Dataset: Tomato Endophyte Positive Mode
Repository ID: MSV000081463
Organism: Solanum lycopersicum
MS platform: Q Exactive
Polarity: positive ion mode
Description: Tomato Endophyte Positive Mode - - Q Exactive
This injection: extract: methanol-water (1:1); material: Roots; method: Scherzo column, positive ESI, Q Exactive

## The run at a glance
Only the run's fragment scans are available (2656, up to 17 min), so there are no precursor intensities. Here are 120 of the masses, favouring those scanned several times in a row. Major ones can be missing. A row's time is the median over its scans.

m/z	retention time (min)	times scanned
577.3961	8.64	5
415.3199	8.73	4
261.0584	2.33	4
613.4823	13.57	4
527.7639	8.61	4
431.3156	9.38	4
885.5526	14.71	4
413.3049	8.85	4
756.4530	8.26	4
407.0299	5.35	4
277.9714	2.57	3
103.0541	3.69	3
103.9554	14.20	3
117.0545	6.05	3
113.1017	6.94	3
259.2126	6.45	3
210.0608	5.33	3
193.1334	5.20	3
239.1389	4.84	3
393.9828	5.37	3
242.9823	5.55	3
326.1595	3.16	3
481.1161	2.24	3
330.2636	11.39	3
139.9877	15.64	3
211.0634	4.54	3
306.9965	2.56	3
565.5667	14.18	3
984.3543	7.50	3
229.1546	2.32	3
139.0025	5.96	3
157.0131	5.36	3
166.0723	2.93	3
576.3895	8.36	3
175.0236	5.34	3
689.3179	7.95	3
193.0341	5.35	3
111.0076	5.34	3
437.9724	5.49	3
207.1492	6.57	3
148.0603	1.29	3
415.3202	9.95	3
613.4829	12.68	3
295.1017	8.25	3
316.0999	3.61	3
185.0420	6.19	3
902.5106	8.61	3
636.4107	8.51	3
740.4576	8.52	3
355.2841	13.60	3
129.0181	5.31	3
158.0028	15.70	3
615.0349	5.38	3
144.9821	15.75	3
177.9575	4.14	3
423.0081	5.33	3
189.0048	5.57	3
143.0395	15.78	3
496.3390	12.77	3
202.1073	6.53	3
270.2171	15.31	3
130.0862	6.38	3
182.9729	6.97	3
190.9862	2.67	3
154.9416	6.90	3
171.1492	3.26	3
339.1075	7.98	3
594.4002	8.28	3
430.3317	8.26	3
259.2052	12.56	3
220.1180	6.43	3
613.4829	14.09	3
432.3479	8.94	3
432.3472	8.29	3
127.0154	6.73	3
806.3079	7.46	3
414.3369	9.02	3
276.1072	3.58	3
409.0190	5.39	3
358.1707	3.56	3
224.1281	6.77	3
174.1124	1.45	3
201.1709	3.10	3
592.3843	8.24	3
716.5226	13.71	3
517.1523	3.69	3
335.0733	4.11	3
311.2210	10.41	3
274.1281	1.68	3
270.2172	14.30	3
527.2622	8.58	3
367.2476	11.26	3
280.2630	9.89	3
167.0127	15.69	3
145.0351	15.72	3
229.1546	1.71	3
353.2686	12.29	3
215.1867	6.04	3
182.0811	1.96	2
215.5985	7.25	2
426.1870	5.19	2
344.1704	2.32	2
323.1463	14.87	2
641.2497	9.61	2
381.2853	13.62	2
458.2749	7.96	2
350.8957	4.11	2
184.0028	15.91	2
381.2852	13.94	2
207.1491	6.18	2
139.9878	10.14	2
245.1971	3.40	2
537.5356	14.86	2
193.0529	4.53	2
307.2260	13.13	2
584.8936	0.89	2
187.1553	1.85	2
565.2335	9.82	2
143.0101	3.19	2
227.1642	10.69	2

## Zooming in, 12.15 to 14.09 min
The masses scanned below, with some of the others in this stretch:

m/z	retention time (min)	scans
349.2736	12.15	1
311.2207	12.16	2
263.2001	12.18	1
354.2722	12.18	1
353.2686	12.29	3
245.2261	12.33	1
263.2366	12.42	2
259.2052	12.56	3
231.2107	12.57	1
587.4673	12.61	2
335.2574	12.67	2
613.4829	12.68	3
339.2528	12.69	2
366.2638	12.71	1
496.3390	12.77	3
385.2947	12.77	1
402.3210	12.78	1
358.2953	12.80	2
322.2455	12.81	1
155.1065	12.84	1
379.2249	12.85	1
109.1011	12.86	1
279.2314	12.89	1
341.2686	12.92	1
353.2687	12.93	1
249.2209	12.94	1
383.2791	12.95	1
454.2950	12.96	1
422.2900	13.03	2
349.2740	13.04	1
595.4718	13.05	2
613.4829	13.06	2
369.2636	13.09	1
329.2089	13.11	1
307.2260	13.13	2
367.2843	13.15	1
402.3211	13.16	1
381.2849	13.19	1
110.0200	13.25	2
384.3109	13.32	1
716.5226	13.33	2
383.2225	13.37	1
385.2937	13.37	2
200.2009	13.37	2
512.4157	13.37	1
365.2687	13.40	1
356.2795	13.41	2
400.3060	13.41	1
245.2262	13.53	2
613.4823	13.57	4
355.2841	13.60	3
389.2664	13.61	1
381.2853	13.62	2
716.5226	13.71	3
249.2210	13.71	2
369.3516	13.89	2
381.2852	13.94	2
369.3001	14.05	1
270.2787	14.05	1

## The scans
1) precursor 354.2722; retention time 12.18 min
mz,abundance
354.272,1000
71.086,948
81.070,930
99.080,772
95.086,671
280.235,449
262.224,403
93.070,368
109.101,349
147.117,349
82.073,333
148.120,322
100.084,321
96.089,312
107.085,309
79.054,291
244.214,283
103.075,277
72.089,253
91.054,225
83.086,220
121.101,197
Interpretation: A weak lead: MG 18:2;O, C21H38O5, [M+H-H2O]+. The selected precursor is its M+1 isotope peak. (p = 0.51)

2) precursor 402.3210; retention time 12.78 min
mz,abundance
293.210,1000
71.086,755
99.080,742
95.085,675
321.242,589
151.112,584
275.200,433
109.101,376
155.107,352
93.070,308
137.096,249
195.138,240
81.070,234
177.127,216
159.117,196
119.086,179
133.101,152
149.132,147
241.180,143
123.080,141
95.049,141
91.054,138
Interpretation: Tentative composition C22H44NO5+. (p = 0.54).
Fragment ions:
m/z 71.086 C5H11+
m/z 81.070 C6H9+
m/z 91.054 C7H7+
m/z 93.070 C7H9+
m/z 95.049 C6H7O+
m/z 95.085 C7H11+
m/z 99.080 C6H11O+
m/z 109.101 C8H13+
m/z 119.086 C9H11+
m/z 123.080 C8H11O+
m/z 133.101 C10H13+
m/z 137.096 C9H13O+
m/z 149.132 C11H17+
m/z 151.112 C10H15O+
m/z 155.107 C9H15O2+
m/z 159.117 C12H15+
m/z 177.127 C12H17O+
m/z 195.138 C12H19O2+
m/z 241.180 C14H25O3+
m/z 321.242 C20H33O3+

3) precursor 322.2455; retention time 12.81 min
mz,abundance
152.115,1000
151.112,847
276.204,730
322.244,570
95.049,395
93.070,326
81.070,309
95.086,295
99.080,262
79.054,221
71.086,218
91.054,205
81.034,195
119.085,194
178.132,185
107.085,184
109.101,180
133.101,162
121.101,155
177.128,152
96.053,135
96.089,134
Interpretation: The ion is C20H33O3+. The selected precursor is its M+1 isotope peak. (p = 0.96)

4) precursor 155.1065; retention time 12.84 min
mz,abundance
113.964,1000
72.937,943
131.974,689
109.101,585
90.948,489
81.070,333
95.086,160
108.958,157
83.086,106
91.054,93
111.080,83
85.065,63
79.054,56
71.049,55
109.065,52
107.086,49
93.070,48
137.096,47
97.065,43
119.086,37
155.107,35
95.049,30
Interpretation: Ion C9H15O2+, likely [M+H]+ of C9H14O2; structure open. Some main peaks are unassigned, so the spectrum may be mixed.

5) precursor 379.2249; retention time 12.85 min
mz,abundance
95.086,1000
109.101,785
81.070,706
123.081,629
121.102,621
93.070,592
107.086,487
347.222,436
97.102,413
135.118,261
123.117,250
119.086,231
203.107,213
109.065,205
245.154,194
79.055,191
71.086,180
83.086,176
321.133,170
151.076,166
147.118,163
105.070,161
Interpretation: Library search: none. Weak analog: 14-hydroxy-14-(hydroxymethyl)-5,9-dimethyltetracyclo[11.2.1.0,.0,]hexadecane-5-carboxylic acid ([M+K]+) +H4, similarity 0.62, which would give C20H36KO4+. Candidate ion formulas, none certain: C25H31O3+ 0.28. Low-mass fragments fit 147.118 C11H15+, 135.118 C10H15+, 123.117 C9H15+, 123.081 C8H11O+, 121.102 C9H13+, 119.086 C9H11+, 109.101 C8H13+, 109.065 C7H9O+, 107.086 C8H11+, 105.070 C8H9+, 97.102 C7H13+, 95.086 C7H11+, 93.070 C7H9+, 83.086 C6H11+, 81.070 C6H9+, 79.055 C6H7+, 71.086 C5H11+.

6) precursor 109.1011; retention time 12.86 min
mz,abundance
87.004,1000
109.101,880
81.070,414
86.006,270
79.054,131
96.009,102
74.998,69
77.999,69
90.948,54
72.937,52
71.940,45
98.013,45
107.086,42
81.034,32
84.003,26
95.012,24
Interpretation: The ion is C8H13+. May be an in-source fragment.

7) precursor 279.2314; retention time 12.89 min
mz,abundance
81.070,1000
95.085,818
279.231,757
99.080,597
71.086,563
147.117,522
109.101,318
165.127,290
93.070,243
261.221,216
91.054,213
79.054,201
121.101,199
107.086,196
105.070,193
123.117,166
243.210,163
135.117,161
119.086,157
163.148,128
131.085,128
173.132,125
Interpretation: The ion is C18H31O2+. (p = 1.00). Class: Fatty Acyls.
Fragment ions:
m/z 71.086 C5H11+
m/z 79.054 C6H7+
m/z 81.070 C6H9+
m/z 91.054 C7H7+
m/z 93.070 C7H9+
m/z 95.085 C7H11+
m/z 99.080 C6H11O+
m/z 105.070 C8H9+
m/z 107.086 C8H11+
m/z 109.101 C8H13+
m/z 119.086 C9H11+
m/z 121.101 C9H13+
m/z 123.117 C9H15+
m/z 131.085 C10H11+
m/z 135.117 C10H15+
m/z 147.117 C11H15+
m/z 163.148 C12H19+
m/z 165.127 C11H17O+
m/z 243.210 C18H27+
m/z 261.221 C18H29O+
m/z 279.231 C18H31O2+ (precursor)

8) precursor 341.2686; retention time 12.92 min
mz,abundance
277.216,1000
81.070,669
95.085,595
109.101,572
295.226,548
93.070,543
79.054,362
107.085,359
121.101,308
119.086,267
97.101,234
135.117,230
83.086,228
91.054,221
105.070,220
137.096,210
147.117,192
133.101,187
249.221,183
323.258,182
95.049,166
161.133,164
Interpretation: A weak lead: FA 18:2;O2 ethyl ester, C20H36O4, [M+H]+. (p = 0.52).
Fragment ions:
m/z 79.054 C6H7+
m/z 81.070 C6H9+
m/z 83.086 C6H11+
m/z 91.054 C7H7+
m/z 93.070 C7H9+
m/z 95.049 C6H7O+
m/z 95.085 C7H11+
m/z 97.101 C7H13+
m/z 105.070 C8H9+
m/z 107.085 C8H11+
m/z 109.101 C8H13+
m/z 119.086 C9H11+
m/z 121.101 C9H13+
m/z 133.101 C10H13+
m/z 135.117 C10H15+
m/z 137.096 C9H13O+
m/z 147.117 C11H15+
m/z 161.133 C12H17+
m/z 249.221 C17H29O+
m/z 277.216 C18H29O2+
m/z 295.226 C18H31O3+
m/z 323.258 C20H35O3+

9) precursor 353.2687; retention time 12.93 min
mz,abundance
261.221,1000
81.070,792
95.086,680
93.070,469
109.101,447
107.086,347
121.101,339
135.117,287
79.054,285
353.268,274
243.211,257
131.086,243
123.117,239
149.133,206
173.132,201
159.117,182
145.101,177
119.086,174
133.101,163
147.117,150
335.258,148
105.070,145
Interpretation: A weak lead: MG 18:3, C21H36O4, [M+H]+. (p = 0.57).
Fragment ions:
m/z 79.054 C6H7+
m/z 81.070 C6H9+
m/z 93.070 C7H9+
m/z 95.086 C7H11+
m/z 105.070 C8H9+
m/z 107.086 C8H11+
m/z 109.101 C8H13+
m/z 119.086 C9H11+
m/z 121.101 C9H13+
m/z 123.117 C9H15+
m/z 131.086 C10H11+
m/z 133.101 C10H13+
m/z 135.117 C10H15+
m/z 145.101 C11H13+
m/z 147.117 C11H15+
m/z 149.133 C11H17+
m/z 159.117 C12H15+
m/z 173.132 C13H17+
m/z 243.211 C18H27+
m/z 261.221 C18H29O+
m/z 335.258 C21H35O3+
m/z 353.268 C21H37O4+ (precursor)

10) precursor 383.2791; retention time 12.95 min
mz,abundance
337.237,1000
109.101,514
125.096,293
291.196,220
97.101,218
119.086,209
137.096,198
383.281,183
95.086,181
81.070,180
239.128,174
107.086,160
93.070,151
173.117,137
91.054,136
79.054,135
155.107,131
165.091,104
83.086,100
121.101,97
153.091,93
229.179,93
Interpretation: Tentative composition C22H39O5+. (p = 0.50).
Fragment ions:
m/z 79.054 C6H7+
m/z 81.070 C6H9+
m/z 83.086 C6H11+
m/z 91.054 C7H7+
m/z 93.070 C7H9+
m/z 95.086 C7H11+
m/z 97.101 C7H13+
m/z 107.086 C8H11+
m/z 109.101 C8H13+
m/z 119.086 C9H11+
m/z 121.101 C9H13+
m/z 125.096 C8H13O+
m/z 137.096 C9H13O+
m/z 153.091 C9H13O2+
m/z 155.107 C9H15O2+
m/z 165.091 C10H13O2+
m/z 173.117 C9H17O3+
m/z 229.179 C13H25O3+
m/z 239.128 C13H19O4+
m/z 337.237 C20H33O4+
m/z 383.281 C22H39O5+ (precursor)

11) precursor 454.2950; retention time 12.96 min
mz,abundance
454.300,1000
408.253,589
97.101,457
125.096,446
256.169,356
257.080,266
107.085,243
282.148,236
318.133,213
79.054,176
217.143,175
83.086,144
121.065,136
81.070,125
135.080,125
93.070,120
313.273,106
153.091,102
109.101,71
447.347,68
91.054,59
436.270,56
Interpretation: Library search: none. Candidate ion formulas, none certain: C28H40NO4+ 0.72. The first would be C28H39NO4 as [M+H]+. If C28H40NO4+: peaks explained: 408.253 C26H34NO3+, 282.148 C18H20NO2+, 257.080 C15H13O4+, 256.169 C17H22NO+, 217.143 C11H21O4+, 153.091 C9H13O2+, 135.080 C9H11O+, 125.096 C8H13O+, 121.065 C8H9O+, 109.101 C8H13+, 107.085 C8H11+, 97.101 C7H13+, 93.070 C7H9+, 91.054 C7H7+, 83.086 C6H11+, 81.070 C6H9+, 79.054 C6H7+. Mass differences fit C2H6O to 408.253.

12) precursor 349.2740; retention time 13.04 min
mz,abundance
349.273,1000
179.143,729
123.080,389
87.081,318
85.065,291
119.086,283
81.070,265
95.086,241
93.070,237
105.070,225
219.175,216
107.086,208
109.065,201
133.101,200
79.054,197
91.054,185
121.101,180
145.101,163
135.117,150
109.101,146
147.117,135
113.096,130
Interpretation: A weak lead: FA 20:4;O ethyl ester, C22H36O3, [M+H]+. (p = 0.56).
Fragment ions:
m/z 79.054 C6H7+
m/z 81.070 C6H9+
m/z 85.065 C5H9O+
m/z 87.081 C5H11O+
m/z 91.054 C7H7+
m/z 93.070 C7H9+
m/z 95.086 C7H11+
m/z 105.070 C8H9+
m/z 107.086 C8H11+
m/z 109.065 C7H9O+
m/z 109.101 C8H13+
m/z 113.096 C7H13O+
m/z 119.086 C9H11+
m/z 121.101 C9H13+
m/z 123.080 C8H11O+
m/z 133.101 C10H13+
m/z 135.117 C10H15+
m/z 145.101 C11H13+
m/z 147.117 C11H15+
m/z 179.143 C12H19O+
m/z 219.175 C15H23O+
m/z 349.273 C22H37O3+ (precursor)

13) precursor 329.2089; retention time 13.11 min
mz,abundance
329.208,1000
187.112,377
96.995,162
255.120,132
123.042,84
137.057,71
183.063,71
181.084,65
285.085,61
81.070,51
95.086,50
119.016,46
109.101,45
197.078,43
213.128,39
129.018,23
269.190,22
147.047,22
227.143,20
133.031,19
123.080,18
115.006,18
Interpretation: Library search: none. Formula: undetermined. Low-mass fragments fit 109.101 C8H13+, 95.086 C7H11+, 81.070 C6H9+.

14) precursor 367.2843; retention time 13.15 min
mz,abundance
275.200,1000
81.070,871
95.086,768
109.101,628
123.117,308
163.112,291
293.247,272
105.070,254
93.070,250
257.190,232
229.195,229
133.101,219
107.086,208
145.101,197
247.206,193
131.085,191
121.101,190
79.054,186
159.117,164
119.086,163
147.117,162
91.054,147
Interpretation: Ion C22H39O4+, likely [M+H]+ of C22H38O4; structure open. (p = 0.73).
Fragment ions:
m/z 79.054 C6H7+
m/z 81.070 C6H9+
m/z 91.054 C7H7+
m/z 93.070 C7H9+
m/z 95.086 C7H11+
m/z 105.070 C8H9+
m/z 107.086 C8H11+
m/z 109.101 C8H13+
m/z 119.086 C9H11+
m/z 121.101 C9H13+
m/z 123.117 C9H15+
m/z 131.085 C10H11+
m/z 133.101 C10H13+
m/z 145.101 C11H13+
m/z 147.117 C11H15+
m/z 159.117 C12H15+
m/z 163.112 C11H15O+
m/z 247.206 C17H27O+
m/z 293.247 C19H33O2+

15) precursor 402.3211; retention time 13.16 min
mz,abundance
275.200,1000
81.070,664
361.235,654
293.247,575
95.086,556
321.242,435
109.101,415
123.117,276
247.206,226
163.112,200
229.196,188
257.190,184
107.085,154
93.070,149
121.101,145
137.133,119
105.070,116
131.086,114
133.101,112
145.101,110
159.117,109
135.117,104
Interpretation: Ion C22H44NO5+, likely [M+NH4]+ of C22H40O5; structure open. (p = 0.74).
Fragment ions:
m/z 81.070 C6H9+
m/z 93.070 C7H9+
m/z 95.086 C7H11+
m/z 105.070 C8H9+
m/z 107.085 C8H11+
m/z 109.101 C8H13+
m/z 121.101 C9H13+
m/z 123.117 C9H15+
m/z 131.086 C10H11+
m/z 133.101 C10H13+
m/z 135.117 C10H15+
m/z 137.133 C10H17+
m/z 145.101 C11H13+
m/z 159.117 C12H15+
m/z 163.112 C11H15O+
m/z 293.247 C19H33O2+
m/z 321.242 C20H33O3+

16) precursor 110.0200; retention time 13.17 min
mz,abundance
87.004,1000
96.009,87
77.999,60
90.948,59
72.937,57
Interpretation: Reads as inorganic or metal-containing ion. (p = 0.92)

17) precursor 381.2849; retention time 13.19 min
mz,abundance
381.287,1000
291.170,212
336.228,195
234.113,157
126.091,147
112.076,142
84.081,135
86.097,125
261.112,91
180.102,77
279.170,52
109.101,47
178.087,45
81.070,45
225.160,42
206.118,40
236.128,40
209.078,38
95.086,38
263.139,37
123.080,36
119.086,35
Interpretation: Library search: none. Formula: undetermined. Mass differences fit C2H7N to 336.228. Low-mass fragments fit 126.091 C7H12NO+, 119.086 C9H11+, 112.076 C6H10NO+, 109.101 C8H13+, 95.086 C7H11+, 86.097 C5H12N+, 84.081 C5H10N+, 81.070 C6H9+. Commonly read as 86.097 (leucine or isoleucine immonium), 84.081 (lysine or pipecolate immonium), though other structures fit.

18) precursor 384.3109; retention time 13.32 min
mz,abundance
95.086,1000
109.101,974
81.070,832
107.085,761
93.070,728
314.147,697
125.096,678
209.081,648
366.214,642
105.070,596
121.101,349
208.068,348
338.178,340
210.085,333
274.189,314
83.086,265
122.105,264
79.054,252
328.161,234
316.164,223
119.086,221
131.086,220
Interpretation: Tentative composition C22H42NO4+. (p = 0.82).
Fragment ions:
m/z 79.054 C6H7+
m/z 81.070 C6H9+
m/z 83.086 C6H11+
m/z 93.070 C7H9+
m/z 95.086 C7H11+
m/z 105.070 C8H9+
m/z 107.085 C8H11+
m/z 109.101 C8H13+
m/z 119.086 C9H11+
m/z 121.101 C9H13+
m/z 125.096 C8H13O+
m/z 131.086 C10H11+

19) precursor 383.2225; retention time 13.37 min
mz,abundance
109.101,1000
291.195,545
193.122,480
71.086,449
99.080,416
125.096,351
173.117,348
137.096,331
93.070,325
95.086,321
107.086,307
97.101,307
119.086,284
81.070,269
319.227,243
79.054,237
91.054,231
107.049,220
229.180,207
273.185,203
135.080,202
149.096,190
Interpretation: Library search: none. Candidate ion formulas, none certain: C24H31O4+ 0.55. If C24H31O4+: peaks explained: 291.195 C18H27O3+, 273.185 C18H25O2+, 229.180 C13H25O3+, 193.122 C12H17O2+, 173.117 C9H17O3+, 149.096 C10H13O+, 137.096 C9H13O+, 135.080 C9H11O+, 125.096 C8H13O+, 119.086 C9H11+, 109.101 C8H13+, 107.086 C8H11+, 107.049 C7H7O+, 99.080 C6H11O+, 97.101 C7H13+, 95.086 C7H11+, 93.070 C7H9+, 91.054 C7H7+, 81.070 C6H9+, 79.054 C6H7+, 71.086 C5H11+.

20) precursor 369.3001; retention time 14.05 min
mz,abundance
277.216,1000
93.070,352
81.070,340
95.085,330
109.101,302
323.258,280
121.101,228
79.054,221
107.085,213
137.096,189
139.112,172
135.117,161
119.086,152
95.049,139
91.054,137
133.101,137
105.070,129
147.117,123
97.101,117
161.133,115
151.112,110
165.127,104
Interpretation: Tentative composition C22H41O4+. This scan alone may not settle the call. (p = 0.82).
Fragment ions:
m/z 79.054 C6H7+
m/z 81.070 C6H9+
m/z 91.054 C7H7+
m/z 93.070 C7H9+
m/z 95.049 C6H7O+
m/z 95.085 C7H11+
m/z 97.101 C7H13+
m/z 105.070 C8H9+
m/z 107.085 C8H11+
m/z 109.101 C8H13+
m/z 119.086 C9H11+
m/z 121.101 C9H13+
m/z 133.101 C10H13+
m/z 135.117 C10H15+
m/z 137.096 C9H13O+
m/z 139.112 C9H15O+
m/z 147.117 C11H15+
m/z 151.112 C10H15O+
m/z 161.133 C12H17+
m/z 165.127 C11H17O+
m/z 323.258 C20H35O3+

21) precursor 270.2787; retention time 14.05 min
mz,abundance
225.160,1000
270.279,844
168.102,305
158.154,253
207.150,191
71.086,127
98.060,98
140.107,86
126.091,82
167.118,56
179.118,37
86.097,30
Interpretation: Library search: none. Formula: undetermined. Low-mass fragments fit 158.154 C9H20NO+, 71.086 C5H11+.

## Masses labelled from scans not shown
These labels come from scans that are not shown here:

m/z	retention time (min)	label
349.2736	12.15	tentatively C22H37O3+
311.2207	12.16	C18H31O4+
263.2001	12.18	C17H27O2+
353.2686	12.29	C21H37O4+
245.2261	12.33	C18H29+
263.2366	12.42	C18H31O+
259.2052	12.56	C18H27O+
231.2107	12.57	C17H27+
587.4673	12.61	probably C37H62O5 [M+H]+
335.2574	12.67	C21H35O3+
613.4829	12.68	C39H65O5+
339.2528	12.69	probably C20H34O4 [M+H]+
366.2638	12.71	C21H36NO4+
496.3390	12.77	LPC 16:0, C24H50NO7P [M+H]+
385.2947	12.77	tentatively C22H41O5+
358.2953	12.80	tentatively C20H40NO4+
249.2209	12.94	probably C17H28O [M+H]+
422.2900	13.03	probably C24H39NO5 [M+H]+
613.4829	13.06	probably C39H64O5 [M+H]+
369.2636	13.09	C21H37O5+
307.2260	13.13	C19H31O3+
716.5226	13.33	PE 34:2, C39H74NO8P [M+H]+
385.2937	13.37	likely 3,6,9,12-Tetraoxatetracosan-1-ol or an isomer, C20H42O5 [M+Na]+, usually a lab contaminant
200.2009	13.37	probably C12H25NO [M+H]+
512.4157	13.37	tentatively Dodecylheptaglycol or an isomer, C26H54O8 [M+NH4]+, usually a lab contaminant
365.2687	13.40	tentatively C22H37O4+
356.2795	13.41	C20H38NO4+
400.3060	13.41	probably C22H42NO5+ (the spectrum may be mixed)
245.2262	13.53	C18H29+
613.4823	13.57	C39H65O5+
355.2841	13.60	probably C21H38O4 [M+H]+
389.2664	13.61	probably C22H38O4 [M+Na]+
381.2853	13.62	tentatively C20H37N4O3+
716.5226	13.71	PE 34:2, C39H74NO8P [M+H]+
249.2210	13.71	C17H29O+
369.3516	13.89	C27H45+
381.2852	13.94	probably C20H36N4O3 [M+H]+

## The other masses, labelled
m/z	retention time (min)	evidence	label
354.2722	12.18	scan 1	perhaps an isotope peak of C21H37O4+
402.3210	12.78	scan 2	tentatively C22H44NO5+
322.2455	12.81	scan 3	perhaps an isotope peak of C20H33O3+
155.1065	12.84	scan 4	probably C9H14O2 [M+H]+ (the spectrum may be mixed)
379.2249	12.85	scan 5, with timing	probably [M+K]+ of the molecule that gives 341.2686 (tentatively FA 18:2;O2 ethyl ester)
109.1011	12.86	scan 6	probably C8H13+
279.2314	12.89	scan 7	C18H31O2+
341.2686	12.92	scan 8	tentatively FA 18:2;O2 ethyl ester, C20H36O4 [M+H]+
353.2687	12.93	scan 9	tentatively MG 18:3, C21H36O4 [M+H]+
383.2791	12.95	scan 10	tentatively C22H39O5+
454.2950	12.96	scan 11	unknown
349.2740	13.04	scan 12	tentatively FA 20:4;O ethyl ester, C22H36O3 [M+H]+
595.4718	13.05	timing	probably [M+H-H2O]+ of the molecule that gives 613.4829 (C39H64O5)
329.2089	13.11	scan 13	unknown
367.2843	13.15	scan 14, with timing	probably [M+H-H2O]+ of the molecule that gives 402.3211 (C22H40O5)
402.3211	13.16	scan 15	probably C22H40O5 [M+NH4]+
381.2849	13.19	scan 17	unknown
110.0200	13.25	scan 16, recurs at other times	probably an inorganic or metal-containing ion (perhaps background, or a peak's tail)
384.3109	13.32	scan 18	tentatively C22H42NO4+
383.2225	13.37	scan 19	unknown
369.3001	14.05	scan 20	tentatively C22H41O4+
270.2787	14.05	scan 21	unknown

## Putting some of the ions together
- At 12.92 min, 2 masses probably come from one molecule, tentatively FA 18:2;O2 ethyl ester (C20H36O4): 341.2686 [M+H]+ and 379.2249 [M+K]+.
- At 13.06 min, 2 masses probably come from one molecule, C39H64O5: 613.4829 [M+H]+ and 595.4718 [M+H-H2O]+.
- At 13.16 min, 2 masses probably come from one molecule, C22H40O5: 402.3211 [M+NH4]+ and 367.2843 [M+H-H2O]+.